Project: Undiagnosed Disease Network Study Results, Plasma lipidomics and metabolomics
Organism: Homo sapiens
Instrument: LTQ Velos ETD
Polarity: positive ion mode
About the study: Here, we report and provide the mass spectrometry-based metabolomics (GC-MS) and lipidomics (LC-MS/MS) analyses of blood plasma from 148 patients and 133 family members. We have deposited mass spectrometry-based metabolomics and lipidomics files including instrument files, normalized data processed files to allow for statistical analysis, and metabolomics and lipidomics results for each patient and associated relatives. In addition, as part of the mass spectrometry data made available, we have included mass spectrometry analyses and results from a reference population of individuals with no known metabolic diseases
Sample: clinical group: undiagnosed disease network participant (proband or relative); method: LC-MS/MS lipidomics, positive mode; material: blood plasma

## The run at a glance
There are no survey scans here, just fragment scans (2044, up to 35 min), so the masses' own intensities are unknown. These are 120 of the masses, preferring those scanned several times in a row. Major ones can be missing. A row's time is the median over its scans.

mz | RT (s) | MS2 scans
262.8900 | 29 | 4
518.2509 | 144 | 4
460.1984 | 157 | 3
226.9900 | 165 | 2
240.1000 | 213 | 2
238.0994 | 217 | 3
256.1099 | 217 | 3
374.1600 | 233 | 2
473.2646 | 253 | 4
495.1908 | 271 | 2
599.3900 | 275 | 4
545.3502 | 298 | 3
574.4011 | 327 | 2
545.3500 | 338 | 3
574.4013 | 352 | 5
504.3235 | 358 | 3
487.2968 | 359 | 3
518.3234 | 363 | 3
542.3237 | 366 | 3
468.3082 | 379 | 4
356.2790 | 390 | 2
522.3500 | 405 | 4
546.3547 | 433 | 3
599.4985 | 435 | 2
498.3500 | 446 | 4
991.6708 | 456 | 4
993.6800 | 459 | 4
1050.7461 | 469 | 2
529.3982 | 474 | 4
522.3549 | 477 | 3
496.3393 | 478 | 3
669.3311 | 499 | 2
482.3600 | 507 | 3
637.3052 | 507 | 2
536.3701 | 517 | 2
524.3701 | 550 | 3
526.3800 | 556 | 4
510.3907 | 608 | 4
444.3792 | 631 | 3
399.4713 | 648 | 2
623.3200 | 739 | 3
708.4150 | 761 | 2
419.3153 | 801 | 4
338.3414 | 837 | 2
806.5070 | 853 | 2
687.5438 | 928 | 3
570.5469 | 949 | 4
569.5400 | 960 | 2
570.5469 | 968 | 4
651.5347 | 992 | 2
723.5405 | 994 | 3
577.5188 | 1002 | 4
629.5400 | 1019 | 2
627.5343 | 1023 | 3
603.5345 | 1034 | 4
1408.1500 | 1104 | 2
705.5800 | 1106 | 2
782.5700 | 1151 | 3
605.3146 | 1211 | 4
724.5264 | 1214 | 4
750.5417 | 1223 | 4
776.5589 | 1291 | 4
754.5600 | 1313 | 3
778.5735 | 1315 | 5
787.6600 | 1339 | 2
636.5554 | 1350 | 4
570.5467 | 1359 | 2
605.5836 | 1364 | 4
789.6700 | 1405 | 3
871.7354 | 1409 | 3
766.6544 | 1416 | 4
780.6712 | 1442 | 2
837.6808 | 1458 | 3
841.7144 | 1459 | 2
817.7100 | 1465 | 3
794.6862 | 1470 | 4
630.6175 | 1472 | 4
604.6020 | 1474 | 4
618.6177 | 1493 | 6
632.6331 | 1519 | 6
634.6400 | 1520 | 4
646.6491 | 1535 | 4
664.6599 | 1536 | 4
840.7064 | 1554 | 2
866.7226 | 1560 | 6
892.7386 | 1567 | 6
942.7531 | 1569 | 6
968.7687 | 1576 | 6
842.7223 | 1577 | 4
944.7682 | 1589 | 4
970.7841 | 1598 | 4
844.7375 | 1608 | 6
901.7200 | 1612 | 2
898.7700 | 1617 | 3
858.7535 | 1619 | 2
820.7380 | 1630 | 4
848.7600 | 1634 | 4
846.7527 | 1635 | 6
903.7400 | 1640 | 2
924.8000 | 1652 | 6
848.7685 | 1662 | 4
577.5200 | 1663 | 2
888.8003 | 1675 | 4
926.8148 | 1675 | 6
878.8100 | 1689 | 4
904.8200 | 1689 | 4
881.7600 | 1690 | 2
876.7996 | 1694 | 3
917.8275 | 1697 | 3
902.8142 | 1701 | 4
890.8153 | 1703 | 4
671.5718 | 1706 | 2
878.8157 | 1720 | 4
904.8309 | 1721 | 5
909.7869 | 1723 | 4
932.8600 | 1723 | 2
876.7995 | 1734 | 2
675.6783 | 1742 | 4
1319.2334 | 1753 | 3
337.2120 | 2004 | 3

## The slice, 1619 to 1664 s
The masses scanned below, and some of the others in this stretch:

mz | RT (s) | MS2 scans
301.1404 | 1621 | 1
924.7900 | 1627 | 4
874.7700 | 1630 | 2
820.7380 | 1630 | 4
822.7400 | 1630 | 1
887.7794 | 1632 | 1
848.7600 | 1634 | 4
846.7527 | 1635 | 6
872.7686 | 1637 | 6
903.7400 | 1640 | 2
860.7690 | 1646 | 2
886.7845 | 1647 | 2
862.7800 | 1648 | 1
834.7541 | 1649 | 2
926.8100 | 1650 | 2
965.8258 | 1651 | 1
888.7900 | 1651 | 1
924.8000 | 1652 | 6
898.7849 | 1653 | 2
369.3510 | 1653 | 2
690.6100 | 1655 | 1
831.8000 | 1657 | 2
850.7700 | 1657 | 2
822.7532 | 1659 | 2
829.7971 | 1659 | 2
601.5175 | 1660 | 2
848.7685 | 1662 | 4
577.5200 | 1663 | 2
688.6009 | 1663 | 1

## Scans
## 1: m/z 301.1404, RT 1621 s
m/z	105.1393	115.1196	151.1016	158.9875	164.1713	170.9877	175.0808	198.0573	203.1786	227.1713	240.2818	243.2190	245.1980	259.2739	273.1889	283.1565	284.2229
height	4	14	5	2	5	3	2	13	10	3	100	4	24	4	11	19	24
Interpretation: Composition C16H22NaO4+; not identified further. Another ion of the same compound would help confirm this. Some main peaks are unassigned, so the spectrum may be mixed.

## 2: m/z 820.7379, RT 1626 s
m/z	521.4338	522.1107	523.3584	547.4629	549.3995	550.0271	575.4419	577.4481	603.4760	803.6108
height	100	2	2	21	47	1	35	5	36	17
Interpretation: Composition C51H98NO6+; not identified further. A better scan would help confirm this. Some main peaks are unassigned, so the spectrum may be mixed.

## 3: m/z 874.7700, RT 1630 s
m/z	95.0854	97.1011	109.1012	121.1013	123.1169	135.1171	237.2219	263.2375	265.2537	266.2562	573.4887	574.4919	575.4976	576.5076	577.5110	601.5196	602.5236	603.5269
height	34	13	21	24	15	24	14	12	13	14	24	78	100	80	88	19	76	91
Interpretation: Low-mass fragments fit 135.1171 C10H15+, 123.1169 C9H15+, 121.1013 C9H13+, 109.1012 C8H13+, 97.1011 C7H13+, 95.0854 C7H11+.

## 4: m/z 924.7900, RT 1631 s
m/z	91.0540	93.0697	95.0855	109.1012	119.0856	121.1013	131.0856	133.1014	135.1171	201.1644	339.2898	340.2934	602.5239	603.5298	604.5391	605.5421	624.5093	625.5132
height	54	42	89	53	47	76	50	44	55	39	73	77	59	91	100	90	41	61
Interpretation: Composition C59H104NO6+; not identified further. Confidence 0.96. Class: Glycerolipids. What was isolated is the M+2 isotope of that ion.

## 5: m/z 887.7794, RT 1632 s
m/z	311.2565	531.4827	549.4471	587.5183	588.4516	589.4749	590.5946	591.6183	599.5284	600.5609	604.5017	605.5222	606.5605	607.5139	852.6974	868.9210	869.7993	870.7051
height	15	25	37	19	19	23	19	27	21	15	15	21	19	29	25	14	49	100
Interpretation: Best ion formula, uncertain: C55H103N2O6+. Another ion of the same compound would help confirm this.

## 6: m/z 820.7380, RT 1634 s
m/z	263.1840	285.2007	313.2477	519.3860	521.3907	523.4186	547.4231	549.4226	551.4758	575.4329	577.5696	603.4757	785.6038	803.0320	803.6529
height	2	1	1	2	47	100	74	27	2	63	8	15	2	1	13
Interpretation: Composition C51H98NO6+; not identified further. A better scan would help confirm this. Some main peaks are unassigned, so the spectrum may be mixed.

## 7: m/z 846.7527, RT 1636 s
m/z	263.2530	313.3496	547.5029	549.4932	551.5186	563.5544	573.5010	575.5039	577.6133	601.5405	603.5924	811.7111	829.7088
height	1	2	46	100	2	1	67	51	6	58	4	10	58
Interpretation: Best ion formula, uncertain: C53H100NO6+.

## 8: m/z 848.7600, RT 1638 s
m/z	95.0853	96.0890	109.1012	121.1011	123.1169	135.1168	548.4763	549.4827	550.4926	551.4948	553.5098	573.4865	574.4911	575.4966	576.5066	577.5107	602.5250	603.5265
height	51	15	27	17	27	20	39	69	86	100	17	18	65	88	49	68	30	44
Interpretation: Composition C53H100NO6+; not identified further. What was isolated is the M+2 isotope of that ion.

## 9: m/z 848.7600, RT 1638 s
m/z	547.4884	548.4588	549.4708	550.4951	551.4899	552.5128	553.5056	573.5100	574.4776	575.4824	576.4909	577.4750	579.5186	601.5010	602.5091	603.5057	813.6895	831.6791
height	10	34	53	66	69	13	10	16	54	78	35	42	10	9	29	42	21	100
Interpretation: Composition C53H100NO6+; not identified further. What was isolated is the M+2 isotope of that ion.

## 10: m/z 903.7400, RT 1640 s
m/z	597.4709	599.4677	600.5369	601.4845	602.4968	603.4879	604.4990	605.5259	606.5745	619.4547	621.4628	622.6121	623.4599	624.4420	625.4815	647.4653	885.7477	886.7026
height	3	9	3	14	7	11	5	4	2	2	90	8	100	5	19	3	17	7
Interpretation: Composition C57H100NaO6+; not identified further. A better scan would help confirm this.

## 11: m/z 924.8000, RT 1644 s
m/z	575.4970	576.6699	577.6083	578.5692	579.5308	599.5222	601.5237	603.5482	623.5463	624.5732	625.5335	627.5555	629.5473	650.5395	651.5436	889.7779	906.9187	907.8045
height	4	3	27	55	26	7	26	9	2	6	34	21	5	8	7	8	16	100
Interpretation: Composition C59H106NO6+; not identified further.

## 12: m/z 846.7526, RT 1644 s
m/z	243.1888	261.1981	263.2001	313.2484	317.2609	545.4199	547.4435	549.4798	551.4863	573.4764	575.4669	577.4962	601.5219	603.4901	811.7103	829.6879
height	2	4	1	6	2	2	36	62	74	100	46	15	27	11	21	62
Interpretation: Composition C53H100NO6+; not identified further.

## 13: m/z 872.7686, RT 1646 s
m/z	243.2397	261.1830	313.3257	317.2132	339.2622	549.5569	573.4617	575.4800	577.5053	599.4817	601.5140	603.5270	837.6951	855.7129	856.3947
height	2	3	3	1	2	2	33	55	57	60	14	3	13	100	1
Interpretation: Composition C55H102NO6+; not identified further. Some main peaks are unassigned, so the spectrum may be mixed.

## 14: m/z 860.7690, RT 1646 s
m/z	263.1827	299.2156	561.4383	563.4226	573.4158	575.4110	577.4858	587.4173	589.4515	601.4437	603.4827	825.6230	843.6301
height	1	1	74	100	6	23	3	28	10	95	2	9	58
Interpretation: Best ion formula, uncertain: C54H102NO6+. A better scan would help confirm this. Some main peaks are unassigned, so the spectrum may be mixed.

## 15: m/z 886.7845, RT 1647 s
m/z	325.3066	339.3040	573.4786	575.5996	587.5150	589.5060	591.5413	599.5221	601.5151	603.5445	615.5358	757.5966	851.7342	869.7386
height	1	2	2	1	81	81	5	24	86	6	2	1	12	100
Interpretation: Composition C56H104NO6+; not identified further. A better scan would help confirm this.

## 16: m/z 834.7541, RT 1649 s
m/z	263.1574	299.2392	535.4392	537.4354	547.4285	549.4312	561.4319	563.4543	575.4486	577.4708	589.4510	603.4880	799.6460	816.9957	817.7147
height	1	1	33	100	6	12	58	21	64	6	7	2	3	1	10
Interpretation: Best ion formula, uncertain: C52H100NO6+. A better scan would help confirm this.

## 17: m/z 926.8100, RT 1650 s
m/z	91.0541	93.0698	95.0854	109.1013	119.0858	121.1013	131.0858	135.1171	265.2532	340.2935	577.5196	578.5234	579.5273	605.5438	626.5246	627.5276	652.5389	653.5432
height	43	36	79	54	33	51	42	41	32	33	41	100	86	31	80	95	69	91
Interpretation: Composition C59H106NO6+; not identified further. What was isolated is the M+2 isotope of that ion. Confidence 0.90.

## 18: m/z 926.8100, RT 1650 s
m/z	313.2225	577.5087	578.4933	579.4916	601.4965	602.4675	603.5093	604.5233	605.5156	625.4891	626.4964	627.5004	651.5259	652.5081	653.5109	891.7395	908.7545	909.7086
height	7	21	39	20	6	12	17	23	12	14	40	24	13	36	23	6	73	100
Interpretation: Best ion formula, uncertain: C59H106NO6+. What was isolated is the M+2 isotope of that ion.

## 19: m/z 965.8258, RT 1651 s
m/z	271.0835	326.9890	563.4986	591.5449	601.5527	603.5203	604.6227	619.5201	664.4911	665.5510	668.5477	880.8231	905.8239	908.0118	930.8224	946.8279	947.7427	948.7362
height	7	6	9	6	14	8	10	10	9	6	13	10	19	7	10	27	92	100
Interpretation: Best ion formula, uncertain: C61H109N2O6+. Another ion of the same compound would help confirm this.

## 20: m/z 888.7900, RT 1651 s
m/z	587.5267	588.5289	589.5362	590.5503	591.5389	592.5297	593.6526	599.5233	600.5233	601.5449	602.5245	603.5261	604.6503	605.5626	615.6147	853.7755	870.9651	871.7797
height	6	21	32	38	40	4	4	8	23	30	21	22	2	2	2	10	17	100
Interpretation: Best ion formula, uncertain: C56H104NO6+. What was isolated is the M+2 isotope of that ion.

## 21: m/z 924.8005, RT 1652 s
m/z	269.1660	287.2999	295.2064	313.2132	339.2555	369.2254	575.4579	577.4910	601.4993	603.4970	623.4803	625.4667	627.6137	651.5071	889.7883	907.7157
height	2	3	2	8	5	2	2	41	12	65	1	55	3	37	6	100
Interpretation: Composition C59H106NO6+; not identified further.

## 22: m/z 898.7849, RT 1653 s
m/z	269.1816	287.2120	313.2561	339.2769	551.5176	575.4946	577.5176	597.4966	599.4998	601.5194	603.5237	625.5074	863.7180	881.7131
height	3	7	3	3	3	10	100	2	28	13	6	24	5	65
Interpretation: Composition C57H104NO6+; not identified further.

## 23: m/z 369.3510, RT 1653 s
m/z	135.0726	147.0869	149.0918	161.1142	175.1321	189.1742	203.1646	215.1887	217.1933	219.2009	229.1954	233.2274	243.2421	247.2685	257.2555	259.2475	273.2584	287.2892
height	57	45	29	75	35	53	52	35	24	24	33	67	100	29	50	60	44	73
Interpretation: Best ion formula, uncertain: C27H45+. A better scan would help confirm this. Some main peaks are unassigned, so the spectrum may be mixed.

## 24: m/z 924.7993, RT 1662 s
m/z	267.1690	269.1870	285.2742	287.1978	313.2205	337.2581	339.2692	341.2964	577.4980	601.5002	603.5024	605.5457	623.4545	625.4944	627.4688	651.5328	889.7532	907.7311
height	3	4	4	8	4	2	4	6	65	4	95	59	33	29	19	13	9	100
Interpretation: Best ion formula, uncertain: C59H106NO6+.

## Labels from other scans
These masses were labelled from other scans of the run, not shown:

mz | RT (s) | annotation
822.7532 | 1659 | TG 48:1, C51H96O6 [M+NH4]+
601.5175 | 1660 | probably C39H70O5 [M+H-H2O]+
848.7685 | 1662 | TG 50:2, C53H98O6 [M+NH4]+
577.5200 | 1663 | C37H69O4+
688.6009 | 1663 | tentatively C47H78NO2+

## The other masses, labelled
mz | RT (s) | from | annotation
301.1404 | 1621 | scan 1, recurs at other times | probably C16H22NaO4+ (the spectrum may be mixed) (perhaps background, or a peak's tail)
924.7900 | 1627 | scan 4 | perhaps an isotope peak of C59H104NO6+
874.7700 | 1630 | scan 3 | no label
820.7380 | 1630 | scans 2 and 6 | probably C51H98NO6+ (the spectrum may be mixed)
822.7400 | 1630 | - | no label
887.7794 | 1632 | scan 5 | tentatively C55H103N2O6+
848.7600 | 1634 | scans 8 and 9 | perhaps an isotope peak of C53H100NO6+
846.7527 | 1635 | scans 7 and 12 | tentatively C53H100NO6+
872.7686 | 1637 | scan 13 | probably C55H102NO6+ (the spectrum may be mixed)
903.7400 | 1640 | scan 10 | probably C57H100NaO6+
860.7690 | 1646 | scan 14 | tentatively C54H102NO6+ (the spectrum may be mixed)
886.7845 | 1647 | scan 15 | probably C56H104NO6+
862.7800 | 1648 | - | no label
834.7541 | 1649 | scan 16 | tentatively C52H100NO6+
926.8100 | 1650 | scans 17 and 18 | perhaps an isotope peak of C59H106NO6+
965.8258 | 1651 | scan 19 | tentatively C61H109N2O6+
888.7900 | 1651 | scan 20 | perhaps an isotope peak of C56H104NO6+
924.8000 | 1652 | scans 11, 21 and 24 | probably C59H106NO6+
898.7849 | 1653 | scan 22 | probably C57H104NO6+
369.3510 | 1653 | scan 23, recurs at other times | tentatively C27H45+ (the spectrum may be mixed) (perhaps background, or a peak's tail)
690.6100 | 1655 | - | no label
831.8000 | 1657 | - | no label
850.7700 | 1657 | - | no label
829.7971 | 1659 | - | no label